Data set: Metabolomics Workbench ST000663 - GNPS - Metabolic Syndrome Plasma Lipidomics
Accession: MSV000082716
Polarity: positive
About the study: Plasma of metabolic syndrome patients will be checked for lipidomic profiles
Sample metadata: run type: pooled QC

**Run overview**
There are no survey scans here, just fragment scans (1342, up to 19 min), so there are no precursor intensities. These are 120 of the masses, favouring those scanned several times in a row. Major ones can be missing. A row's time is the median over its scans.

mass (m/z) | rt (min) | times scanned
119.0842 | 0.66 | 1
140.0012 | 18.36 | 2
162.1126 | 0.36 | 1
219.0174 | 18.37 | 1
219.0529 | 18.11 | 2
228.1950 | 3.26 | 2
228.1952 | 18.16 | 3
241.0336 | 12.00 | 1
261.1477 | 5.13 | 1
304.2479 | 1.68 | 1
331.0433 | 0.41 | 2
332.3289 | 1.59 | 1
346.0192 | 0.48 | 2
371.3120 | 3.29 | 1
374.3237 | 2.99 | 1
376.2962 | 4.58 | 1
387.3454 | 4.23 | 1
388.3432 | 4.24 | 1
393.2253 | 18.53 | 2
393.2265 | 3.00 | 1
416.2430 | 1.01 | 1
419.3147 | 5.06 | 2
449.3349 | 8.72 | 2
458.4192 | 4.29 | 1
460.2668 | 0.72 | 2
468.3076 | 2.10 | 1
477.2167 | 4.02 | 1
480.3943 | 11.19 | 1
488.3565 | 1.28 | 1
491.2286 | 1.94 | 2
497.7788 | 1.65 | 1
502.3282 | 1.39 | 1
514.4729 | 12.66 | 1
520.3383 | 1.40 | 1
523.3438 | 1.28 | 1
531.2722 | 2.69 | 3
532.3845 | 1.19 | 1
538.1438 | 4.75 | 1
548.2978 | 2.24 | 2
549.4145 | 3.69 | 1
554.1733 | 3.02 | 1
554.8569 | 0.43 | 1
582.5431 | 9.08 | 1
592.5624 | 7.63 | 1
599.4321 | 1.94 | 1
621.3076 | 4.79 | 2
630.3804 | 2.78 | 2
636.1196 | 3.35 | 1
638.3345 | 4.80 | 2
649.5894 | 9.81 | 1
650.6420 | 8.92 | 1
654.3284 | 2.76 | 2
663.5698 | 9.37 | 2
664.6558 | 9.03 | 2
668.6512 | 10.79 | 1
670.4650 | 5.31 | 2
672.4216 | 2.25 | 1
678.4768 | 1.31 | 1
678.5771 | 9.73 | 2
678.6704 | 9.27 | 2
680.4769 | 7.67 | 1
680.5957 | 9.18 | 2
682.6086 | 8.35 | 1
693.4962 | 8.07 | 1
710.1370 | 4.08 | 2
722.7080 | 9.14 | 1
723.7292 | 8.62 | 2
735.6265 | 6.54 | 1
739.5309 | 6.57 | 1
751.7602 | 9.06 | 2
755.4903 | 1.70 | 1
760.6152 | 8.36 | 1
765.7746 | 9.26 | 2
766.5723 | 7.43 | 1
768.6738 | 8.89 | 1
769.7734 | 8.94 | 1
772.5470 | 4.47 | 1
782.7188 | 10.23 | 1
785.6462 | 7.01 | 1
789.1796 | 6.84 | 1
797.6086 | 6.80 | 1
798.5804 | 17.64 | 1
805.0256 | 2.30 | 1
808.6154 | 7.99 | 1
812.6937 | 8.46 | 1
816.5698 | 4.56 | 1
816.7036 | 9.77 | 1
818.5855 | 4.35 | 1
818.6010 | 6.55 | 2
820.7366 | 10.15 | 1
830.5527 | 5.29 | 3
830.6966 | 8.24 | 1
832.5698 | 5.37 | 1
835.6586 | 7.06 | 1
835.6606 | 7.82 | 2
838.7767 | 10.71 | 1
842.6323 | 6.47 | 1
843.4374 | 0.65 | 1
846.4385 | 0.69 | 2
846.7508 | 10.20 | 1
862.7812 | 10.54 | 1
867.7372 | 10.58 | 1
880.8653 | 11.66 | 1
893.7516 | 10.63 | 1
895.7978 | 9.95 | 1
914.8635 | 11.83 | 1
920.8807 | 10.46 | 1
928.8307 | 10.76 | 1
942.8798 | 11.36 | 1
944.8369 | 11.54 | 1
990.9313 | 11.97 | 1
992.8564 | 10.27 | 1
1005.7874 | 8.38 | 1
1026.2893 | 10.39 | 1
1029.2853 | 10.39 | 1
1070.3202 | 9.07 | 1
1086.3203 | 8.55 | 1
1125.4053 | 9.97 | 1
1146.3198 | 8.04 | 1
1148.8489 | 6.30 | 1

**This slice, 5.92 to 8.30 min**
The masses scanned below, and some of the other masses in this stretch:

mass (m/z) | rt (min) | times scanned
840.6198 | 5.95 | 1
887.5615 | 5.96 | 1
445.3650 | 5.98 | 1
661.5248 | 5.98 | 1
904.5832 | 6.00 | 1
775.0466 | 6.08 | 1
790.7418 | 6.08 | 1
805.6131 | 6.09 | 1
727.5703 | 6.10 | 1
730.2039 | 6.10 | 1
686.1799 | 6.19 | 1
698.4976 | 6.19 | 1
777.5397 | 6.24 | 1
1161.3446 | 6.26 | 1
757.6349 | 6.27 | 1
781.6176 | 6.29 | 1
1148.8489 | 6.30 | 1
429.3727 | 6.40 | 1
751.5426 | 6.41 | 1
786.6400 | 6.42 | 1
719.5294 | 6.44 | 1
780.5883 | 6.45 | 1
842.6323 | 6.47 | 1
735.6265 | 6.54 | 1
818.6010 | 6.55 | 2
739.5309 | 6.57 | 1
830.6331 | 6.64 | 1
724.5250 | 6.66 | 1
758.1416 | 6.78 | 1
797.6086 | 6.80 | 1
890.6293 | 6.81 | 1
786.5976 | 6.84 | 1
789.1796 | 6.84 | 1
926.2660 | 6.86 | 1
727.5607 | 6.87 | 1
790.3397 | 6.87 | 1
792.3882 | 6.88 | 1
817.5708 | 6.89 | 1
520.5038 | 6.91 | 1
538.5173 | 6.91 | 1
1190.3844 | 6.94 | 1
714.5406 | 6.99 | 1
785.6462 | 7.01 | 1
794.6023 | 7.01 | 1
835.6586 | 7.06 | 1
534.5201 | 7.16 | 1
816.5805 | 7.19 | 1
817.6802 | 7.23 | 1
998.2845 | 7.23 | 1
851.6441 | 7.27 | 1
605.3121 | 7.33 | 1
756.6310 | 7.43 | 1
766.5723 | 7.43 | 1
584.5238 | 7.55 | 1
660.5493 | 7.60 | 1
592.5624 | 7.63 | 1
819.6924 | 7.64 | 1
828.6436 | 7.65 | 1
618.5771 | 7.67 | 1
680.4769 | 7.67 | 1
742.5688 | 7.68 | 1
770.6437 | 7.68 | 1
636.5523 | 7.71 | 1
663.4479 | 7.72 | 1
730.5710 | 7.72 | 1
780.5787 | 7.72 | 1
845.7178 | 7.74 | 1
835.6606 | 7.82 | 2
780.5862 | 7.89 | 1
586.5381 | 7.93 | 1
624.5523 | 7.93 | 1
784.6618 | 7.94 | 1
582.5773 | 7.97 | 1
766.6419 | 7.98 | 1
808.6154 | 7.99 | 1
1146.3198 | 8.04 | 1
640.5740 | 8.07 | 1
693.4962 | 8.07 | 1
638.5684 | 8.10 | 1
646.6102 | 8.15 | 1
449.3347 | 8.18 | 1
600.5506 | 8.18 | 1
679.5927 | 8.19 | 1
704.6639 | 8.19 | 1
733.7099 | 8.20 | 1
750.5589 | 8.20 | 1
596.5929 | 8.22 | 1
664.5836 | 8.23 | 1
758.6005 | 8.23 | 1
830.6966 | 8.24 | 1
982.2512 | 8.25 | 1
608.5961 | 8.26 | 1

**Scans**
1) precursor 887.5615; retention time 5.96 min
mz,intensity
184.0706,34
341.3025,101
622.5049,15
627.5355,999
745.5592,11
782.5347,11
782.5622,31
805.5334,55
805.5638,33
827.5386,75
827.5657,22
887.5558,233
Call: A weak lead: PI 38:4, C47H83O13P, [M+H]+.
Peak formulas, by exact mass: 887.5558 = C47H84O13P+ precursor; 827.5386 = C45H80O11P+ (loss of C2H4O2); 805.5334 = C46H78O9P+; 627.5355 = C41H71O4+

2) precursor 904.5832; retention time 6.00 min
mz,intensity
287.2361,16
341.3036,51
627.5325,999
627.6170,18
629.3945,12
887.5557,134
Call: Appears at about the same time as scan 1, and together they fit one molecule, C47H83O13P, as [M+H]+ there and [M+NH4]+ here. [M+NH4]+ of PI 38:4, C47H83O13P (rule-based lipid annotation).
Peak formulas, by exact mass: 627.5325 = C41H71O4+; 341.3036 = C21H41O3+

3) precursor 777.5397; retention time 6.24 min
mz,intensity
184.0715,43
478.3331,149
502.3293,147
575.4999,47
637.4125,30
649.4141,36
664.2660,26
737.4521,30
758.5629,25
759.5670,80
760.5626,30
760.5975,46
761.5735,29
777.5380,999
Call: Tentative composition C40H78N2O10P+. This scan alone may not settle the call.

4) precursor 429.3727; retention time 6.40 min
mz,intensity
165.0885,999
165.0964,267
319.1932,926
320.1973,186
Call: Ion formula C29H49O2+; adduct and structure open. This scan alone may not settle the call.

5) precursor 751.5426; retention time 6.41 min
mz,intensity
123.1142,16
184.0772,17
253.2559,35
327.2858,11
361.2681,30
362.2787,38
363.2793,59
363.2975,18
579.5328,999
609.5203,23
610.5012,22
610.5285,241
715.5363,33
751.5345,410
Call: Tentative composition C40H80O10P+.
Peak formulas, by exact mass: 579.5328 = C37H71O4+ (loss of C3H9O6P)

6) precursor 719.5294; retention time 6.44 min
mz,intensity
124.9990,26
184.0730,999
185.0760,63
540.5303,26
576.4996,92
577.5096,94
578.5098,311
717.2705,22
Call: Tentative formulas, best first: C38H76N2O8P+ 0.17.

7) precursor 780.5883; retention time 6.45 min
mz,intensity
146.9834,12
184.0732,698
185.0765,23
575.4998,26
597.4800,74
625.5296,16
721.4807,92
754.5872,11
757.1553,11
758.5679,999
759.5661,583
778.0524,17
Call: Tentative composition C45H83NO7P+. The call may need more than this one scan.

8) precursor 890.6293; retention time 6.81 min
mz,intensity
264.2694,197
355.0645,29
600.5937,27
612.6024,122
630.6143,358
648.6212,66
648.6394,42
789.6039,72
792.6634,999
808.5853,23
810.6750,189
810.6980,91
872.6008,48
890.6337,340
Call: Ion formula C48H92NO11S+; adduct and structure open.

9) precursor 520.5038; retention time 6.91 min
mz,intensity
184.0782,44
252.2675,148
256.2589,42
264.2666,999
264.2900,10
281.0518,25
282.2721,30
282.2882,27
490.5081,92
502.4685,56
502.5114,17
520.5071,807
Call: Ion formula C34H66NO2+; adduct and structure open. This scan alone may not settle the call.

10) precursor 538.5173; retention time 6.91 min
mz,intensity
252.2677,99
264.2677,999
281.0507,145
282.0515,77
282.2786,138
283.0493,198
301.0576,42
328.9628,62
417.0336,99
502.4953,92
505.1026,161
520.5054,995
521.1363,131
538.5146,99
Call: Cer 18:1;O2/16:0, C34H67NO3, [M+H]+; ceramide by its class-specific fragments.
Peak formulas, by exact mass: 538.5146 = C34H68NO3+ precursor; 282.2786 = C18H36NO+; 264.2677 = C18H34N+; 252.2677 = C17H34N+

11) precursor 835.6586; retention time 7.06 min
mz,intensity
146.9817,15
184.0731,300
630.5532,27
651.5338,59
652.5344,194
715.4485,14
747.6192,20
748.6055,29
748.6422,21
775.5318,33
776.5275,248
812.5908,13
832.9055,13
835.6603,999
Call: A weak lead: SM 44:5;O2, C49H91N2O6P, [M+H]+. This scan alone may not settle the call.
Peak formulas, by exact mass: 835.6603 = C49H92N2O6P+ precursor; 747.6192 = C45H84N2O4P+ (loss of C4H8O2); 652.5344 = C38H73N2O4P+•; 184.0731 = C5H15NO4P+

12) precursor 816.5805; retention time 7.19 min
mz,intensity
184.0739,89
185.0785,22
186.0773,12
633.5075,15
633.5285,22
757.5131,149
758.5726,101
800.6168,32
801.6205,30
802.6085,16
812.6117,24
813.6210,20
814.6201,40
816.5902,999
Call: Tentative composition C46H84NNaO7P+. Another ion of the same compound would help confirm this.

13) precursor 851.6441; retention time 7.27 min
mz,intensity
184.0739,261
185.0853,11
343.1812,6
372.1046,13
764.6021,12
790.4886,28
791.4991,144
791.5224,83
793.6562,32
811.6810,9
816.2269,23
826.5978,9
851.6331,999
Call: A weak lead: PS 39:0, C45H88NO10P, [M+NH4]+.
Peak formulas, by exact mass: 184.0739 = C5H15NO4P+

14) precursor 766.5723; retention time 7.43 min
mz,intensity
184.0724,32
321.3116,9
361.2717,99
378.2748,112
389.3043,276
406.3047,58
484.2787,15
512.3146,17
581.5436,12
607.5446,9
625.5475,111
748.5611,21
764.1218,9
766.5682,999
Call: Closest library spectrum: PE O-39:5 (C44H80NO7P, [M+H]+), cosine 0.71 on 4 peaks; too weak to name it.

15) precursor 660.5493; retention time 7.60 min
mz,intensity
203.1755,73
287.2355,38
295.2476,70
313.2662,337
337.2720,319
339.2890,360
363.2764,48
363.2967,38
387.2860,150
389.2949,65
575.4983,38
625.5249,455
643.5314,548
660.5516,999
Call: diacylglycerol; DG 38:5; C41H70O5; [M+NH4]+.
Peak formulas, by exact mass: 660.5516 = C41H74NO5+ precursor; 643.5314 = C41H71O5+ (loss of NH3); 389.2949 = C24H39NO3+•; 339.2890 = C21H39O3+; 337.2720 = C21H37O3+; 287.2355 = C20H31O+

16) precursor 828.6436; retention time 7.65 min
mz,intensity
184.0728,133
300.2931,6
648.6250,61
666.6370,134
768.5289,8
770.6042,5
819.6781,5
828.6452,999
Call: Level 4: C47H91NO8P+.
Peak formulas, by exact mass: 828.6452 = C47H91NO8P+ precursor; 770.6042 = C44H85NO7P+ (loss of C3H6O); 666.6370 = C42H84NO4+ (loss of C5H7O4P); 184.0728 = C5H15NO4P+

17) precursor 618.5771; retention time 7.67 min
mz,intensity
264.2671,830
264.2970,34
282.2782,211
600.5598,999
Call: Tentative composition C40H76NO3+.
Peak formulas, by exact mass: 282.2782 = C18H36NO+; 264.2671 = C18H34N+

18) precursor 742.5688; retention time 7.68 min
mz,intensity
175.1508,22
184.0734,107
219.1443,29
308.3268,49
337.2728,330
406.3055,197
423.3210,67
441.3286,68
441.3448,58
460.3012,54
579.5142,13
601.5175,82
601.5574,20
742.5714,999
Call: Tentative composition C42H81NO7P+. Likely class: Glycerophospholipids.
Peak formulas, by exact mass: 742.5714 = C42H81NO7P+ precursor; 601.5574 = C40H73O3+ (loss of C2H8NO4P); 601.5175 = C39H69O4+; 423.3210 = C22H48O5P+; 406.3055 = C25H42O4+•; 337.2728 = C21H37O3+; 184.0734 = C5H15NO4P+

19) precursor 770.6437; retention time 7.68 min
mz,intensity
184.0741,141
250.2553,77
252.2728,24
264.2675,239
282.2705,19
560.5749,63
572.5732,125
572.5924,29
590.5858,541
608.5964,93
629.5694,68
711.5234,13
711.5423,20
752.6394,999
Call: C45H88NO8+; most likely C45H87NO8 as [M+H]+. No structure assigned. Likely class: Sphingolipids.
Peak formulas, by exact mass: 752.6394 = C45H86NO7+ (loss of H2O); 629.5694 = C38H77O6+ (loss of C7H11NO2); 608.5964 = C39H78NO3+ (loss of C6H10O5); 590.5858 = C39H76NO2+ (loss of C6H12O6); 560.5749 = C38H74NO+; 264.2675 = C18H34N+

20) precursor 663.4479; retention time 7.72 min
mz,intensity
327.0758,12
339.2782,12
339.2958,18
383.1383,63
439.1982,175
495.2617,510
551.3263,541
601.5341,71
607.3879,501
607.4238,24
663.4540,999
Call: C42H63O4P, seen as [M+H]+. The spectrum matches Tris(2,4-di-tert-butylphenyl)phosphate, CC(C)(C)c1ccc(OP(=O)(Oc2ccc(C(C)(C)C)cc2C(C)(C)C)Oc2ccc(C(C)(C)C)cc2C(C)(C)C)c(C(C)(C)C)c1 (MSI level 2).
Peak formulas, by exact mass: 663.4540 = C42H64O4P+ precursor; 607.3879 = C38H56O4P+ (loss of C4H8); 551.3263 = C34H48O4P+ (loss of C8H16)

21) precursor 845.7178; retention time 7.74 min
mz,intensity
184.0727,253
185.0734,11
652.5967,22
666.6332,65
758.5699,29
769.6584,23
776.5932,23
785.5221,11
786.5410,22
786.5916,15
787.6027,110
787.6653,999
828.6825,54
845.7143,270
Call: Tentative composition C48H97N2O9+. Another ion of the same compound would help confirm this.
Peak formulas, by exact mass: 845.7143 = C48H97N2O9+ precursor; 787.6653 = C46H91O9+ (loss of C2H6N2)

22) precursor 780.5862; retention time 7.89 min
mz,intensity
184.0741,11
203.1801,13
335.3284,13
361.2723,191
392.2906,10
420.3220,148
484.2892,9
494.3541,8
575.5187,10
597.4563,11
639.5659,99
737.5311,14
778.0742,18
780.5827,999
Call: Formula only (level 4): ion C45H83NO7P+; adduct uncertain.
Peak formulas, by exact mass: 780.5827 = C45H83NO7P+ precursor; 575.5187 = C34H72O4P+; 420.3220 = C22H47NO4P+; 392.2906 = C20H43NO4P+; 361.2723 = C23H37O3+; 203.1801 = C15H23+; 184.0741 = C5H15NO4P+

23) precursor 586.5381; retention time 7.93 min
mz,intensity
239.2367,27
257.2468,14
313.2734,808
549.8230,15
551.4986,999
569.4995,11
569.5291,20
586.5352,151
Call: [M+NH4]+ of DG 16:0_16:0, C35H68O5 (rule-based lipid annotation).
Peak formulas, by exact mass: 586.5352 = C35H72NO5+ precursor; 313.2734 = C19H37O3+

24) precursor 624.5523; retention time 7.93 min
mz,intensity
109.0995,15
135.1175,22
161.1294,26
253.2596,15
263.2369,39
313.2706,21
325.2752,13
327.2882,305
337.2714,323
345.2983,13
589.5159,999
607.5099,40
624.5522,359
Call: [M+NH4]+ of DG 17:0_18:2, C38H70O5 (rule-based lipid annotation).
Peak formulas, by exact mass: 624.5522 = C38H74NO5+ precursor; 589.5159 = C38H69O4+ (loss of H2O + NH3); 327.2882 = C20H39O3+

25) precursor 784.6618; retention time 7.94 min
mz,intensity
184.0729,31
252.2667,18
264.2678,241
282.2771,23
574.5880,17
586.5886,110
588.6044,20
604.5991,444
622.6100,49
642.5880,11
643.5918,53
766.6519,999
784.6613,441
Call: C46H90NO8+; most likely C46H89NO8 as [M+H]+. No structure assigned. Likely class: Sphingolipids.
Peak formulas, by exact mass: 784.6613 = C46H90NO8+ precursor; 766.6519 = C46H88NO7+ (loss of H2O); 643.5918 = C39H79O6+ (loss of C7H11NO2); 622.6100 = C40H80NO3+ (loss of C6H10O5); 264.2678 = C18H34N+

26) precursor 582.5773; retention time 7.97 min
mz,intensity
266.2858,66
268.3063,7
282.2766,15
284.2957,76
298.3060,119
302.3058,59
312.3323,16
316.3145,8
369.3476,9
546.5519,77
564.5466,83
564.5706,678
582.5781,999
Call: A weak lead: Cer 37:0;O2, C37H75NO3, [M+H]+.
Peak formulas, by exact mass: 582.5781 = C37H76NO3+ precursor; 564.5706 = C37H74NO2+ (loss of H2O); 302.3058 = C18H40NO2+; 284.2957 = C18H38NO+; 266.2858 = C18H36N+

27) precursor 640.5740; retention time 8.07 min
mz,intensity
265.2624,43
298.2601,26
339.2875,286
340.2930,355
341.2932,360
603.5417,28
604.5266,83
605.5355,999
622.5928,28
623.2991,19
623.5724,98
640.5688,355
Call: Ion formula C39H76NO5+; adduct and structure open. What was isolated is the M+2 isotope of that ion.

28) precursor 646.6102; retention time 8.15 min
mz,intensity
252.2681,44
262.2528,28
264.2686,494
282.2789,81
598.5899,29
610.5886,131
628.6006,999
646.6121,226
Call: Level 3: Cer 18:1;O2/24:2 | C42H79NO3 | [M+H]+. Double-bond positions are not determined.
Peak formulas, by exact mass: 646.6121 = C42H80NO3+ precursor; 628.6006 = C42H78NO2+ (loss of H2O); 282.2789 = C18H36NO+; 264.2686 = C18H34N+; 252.2681 = C17H34N+

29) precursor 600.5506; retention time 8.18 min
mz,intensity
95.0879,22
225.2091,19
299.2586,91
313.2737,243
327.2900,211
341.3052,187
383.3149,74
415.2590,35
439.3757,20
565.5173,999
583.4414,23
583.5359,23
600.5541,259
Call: diacylglycerol; DG 33:0; C36H70O5; [M+NH4]+.
Peak formulas, by exact mass: 600.5541 = C36H74NO5+ precursor; 565.5173 = C36H69O4+ (loss of H2O + NH3); 341.3052 = C21H41O3+; 327.2900 = C20H39O3+; 313.2737 = C19H37O3+; 299.2586 = C18H35O3+

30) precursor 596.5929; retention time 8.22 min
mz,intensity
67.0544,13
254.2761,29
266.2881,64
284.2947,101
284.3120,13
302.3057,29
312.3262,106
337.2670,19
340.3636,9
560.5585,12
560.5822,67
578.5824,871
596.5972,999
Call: Ion formula C38H78NO3+; adduct and structure open. Another ion of the same compound would help confirm this.

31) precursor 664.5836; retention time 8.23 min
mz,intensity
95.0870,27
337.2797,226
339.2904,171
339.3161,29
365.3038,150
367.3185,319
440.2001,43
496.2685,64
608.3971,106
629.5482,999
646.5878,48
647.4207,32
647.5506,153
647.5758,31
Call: Tentative composition C41H78NO5+.
Peak formulas, by exact mass: 629.5482 = C41H73O4+ (loss of H2O + NH3); 365.3038 = C23H41O3+; 339.2904 = C21H39O3+

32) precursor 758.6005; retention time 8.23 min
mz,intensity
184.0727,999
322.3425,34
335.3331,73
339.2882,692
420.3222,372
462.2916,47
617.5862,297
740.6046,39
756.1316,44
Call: Ion formula C43H85NO7P+; adduct and structure open. Likely class: Glycerophospholipids.
Peak formulas, by exact mass: 617.5862 = C41H77O3+ (loss of C2H8NO4P); 420.3222 = C22H47NO4P+; 339.2882 = C21H39O3+; 335.3331 = C23H43O+; 184.0727 = C5H15NO4P+

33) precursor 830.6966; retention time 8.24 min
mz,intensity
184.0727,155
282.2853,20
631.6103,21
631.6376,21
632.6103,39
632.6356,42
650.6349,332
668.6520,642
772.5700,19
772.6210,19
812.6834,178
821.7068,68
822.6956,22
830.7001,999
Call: Neutral losses: C6H10O5 to 668.6520, C6H12O6 to 650.6349.

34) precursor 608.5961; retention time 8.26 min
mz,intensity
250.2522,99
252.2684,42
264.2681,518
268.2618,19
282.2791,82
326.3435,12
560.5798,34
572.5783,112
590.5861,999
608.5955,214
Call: ceramide; Cer 18:1;O2/21:0; C39H77NO3; [M+H]+.
Peak formulas, by exact mass: 608.5955 = C39H78NO3+ precursor; 590.5861 = C39H76NO2+ (loss of H2O); 572.5783 = C39H74NO+ (loss of 2 H2O); 282.2791 = C18H36NO+; 264.2681 = C18H34N+; 252.2684 = C17H34N+; 250.2522 = C17H32N+

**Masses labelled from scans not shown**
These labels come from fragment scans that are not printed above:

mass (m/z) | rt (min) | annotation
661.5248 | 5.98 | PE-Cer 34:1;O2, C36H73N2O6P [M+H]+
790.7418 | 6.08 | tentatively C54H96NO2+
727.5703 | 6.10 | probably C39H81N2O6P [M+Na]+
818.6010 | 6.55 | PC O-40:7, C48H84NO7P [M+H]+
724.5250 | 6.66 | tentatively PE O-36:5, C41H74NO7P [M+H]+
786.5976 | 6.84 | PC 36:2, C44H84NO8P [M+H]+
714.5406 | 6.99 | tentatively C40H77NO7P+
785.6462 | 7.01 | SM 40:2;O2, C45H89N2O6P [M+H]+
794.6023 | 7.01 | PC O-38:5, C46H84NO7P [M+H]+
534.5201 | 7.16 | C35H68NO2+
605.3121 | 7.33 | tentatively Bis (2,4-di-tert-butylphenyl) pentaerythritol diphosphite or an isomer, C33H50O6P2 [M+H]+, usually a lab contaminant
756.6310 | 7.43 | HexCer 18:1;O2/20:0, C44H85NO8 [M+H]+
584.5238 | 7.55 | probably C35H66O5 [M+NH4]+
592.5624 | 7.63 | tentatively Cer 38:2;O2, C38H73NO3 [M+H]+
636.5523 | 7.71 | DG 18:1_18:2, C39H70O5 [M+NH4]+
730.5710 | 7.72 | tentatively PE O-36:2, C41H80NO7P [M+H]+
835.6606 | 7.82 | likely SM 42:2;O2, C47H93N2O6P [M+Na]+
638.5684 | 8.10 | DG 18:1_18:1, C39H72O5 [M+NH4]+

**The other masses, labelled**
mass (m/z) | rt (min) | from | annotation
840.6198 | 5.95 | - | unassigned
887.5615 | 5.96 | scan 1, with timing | probably [M+H]+ of the molecule that gives 904.5832 (PI 38:4)
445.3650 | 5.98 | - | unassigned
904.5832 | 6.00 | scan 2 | PI 38:4, C47H83O13P [M+NH4]+
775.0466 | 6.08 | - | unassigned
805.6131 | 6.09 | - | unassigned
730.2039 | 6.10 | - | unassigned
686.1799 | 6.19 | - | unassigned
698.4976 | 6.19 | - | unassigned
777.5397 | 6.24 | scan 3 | tentatively C40H78N2O10P+
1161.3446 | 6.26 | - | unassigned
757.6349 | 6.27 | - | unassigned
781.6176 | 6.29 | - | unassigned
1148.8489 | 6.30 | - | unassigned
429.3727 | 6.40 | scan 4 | probably C29H49O2+
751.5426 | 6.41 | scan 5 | tentatively C40H80O10P+
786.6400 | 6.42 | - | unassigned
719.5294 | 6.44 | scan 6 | unassigned
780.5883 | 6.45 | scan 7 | tentatively C45H83NO7P+
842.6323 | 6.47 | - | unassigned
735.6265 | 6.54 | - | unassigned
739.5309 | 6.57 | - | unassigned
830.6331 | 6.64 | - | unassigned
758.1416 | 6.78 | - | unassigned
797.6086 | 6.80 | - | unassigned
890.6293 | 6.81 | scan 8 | probably C48H92NO11S+
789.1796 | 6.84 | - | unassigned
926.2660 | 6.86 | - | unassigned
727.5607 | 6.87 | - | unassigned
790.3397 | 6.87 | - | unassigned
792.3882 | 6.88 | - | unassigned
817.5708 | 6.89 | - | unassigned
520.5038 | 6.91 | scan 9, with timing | probably [M+H-H2O]+ of the molecule that gives 538.5173 (Cer 18:1;O2/16:0)
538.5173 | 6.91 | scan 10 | Cer 18:1;O2/16:0, C34H67NO3 [M+H]+
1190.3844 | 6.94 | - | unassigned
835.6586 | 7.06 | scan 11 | tentatively SM 44:5;O2, C49H91N2O6P [M+H]+
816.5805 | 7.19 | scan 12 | tentatively C46H84NNaO7P+
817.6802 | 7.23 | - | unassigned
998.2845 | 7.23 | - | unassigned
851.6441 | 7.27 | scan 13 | tentatively PS 39:0, C45H88NO10P [M+NH4]+
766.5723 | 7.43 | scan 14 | unassigned
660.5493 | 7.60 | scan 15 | DG 38:5, C41H70O5 [M+NH4]+
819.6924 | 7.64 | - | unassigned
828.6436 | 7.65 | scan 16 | C47H91NO8P+
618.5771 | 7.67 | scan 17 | tentatively C40H76NO3+
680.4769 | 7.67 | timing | probably [M+NH4]+ of the molecule that gives 663.4479 (putatively Tris(2,4-di-tert-butylphenyl)phosphate), usually a lab contaminant
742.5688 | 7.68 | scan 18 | tentatively C42H81NO7P+
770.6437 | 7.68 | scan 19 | probably C45H87NO8 [M+H]+
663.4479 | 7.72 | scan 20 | putatively Tris(2,4-di-tert-butylphenyl)phosphate, C42H63O4P [M+H]+, usually a lab contaminant
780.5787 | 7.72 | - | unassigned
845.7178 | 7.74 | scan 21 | tentatively C48H97N2O9+
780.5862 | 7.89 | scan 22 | C45H83NO7P+
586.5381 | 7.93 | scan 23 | DG 16:0_16:0, C35H68O5 [M+NH4]+
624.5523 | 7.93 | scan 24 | DG 17:0_18:2, C38H70O5 [M+NH4]+
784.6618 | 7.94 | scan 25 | probably C46H89NO8 [M+H]+
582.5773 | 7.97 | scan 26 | tentatively Cer 37:0;O2, C37H75NO3 [M+H]+
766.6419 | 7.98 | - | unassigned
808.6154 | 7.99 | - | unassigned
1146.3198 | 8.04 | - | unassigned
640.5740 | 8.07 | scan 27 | perhaps an isotope peak of C39H76NO5+
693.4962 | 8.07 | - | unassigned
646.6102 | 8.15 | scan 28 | Cer 18:1;O2/24:2, C42H79NO3 [M+H]+
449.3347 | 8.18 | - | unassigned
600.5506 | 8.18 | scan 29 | DG 33:0, C36H70O5 [M+NH4]+
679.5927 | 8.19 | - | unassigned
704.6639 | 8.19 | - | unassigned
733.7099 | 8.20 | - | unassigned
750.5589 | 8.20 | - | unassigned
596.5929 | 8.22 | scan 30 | probably C38H78NO3+
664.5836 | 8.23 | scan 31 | tentatively C41H78NO5+
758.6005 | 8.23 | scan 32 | C43H85NO7P+
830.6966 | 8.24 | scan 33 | unassigned
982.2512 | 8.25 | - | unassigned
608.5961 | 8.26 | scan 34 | Cer 18:1;O2/21:0, C39H77NO3 [M+H]+

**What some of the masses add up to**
- At 6.00 min, 2 masses probably come from one molecule, PI 38:4 (C47H83O13P): 904.5832 [M+NH4]+ and 887.5615 [M+H]+.
- At 6.91 min, 2 masses probably come from one molecule, Cer 18:1;O2/16:0 (C34H67NO3): 538.5173 [M+H]+ and 520.5038 [M+H-H2O]+.
- At 7.72 min, 2 masses probably come from one molecule, putatively Tris(2,4-di-tert-butylphenyl)phosphate (C42H63O4P), usually a lab contaminant: 663.4479 [M+H]+ and 680.4769 [M+NH4]+.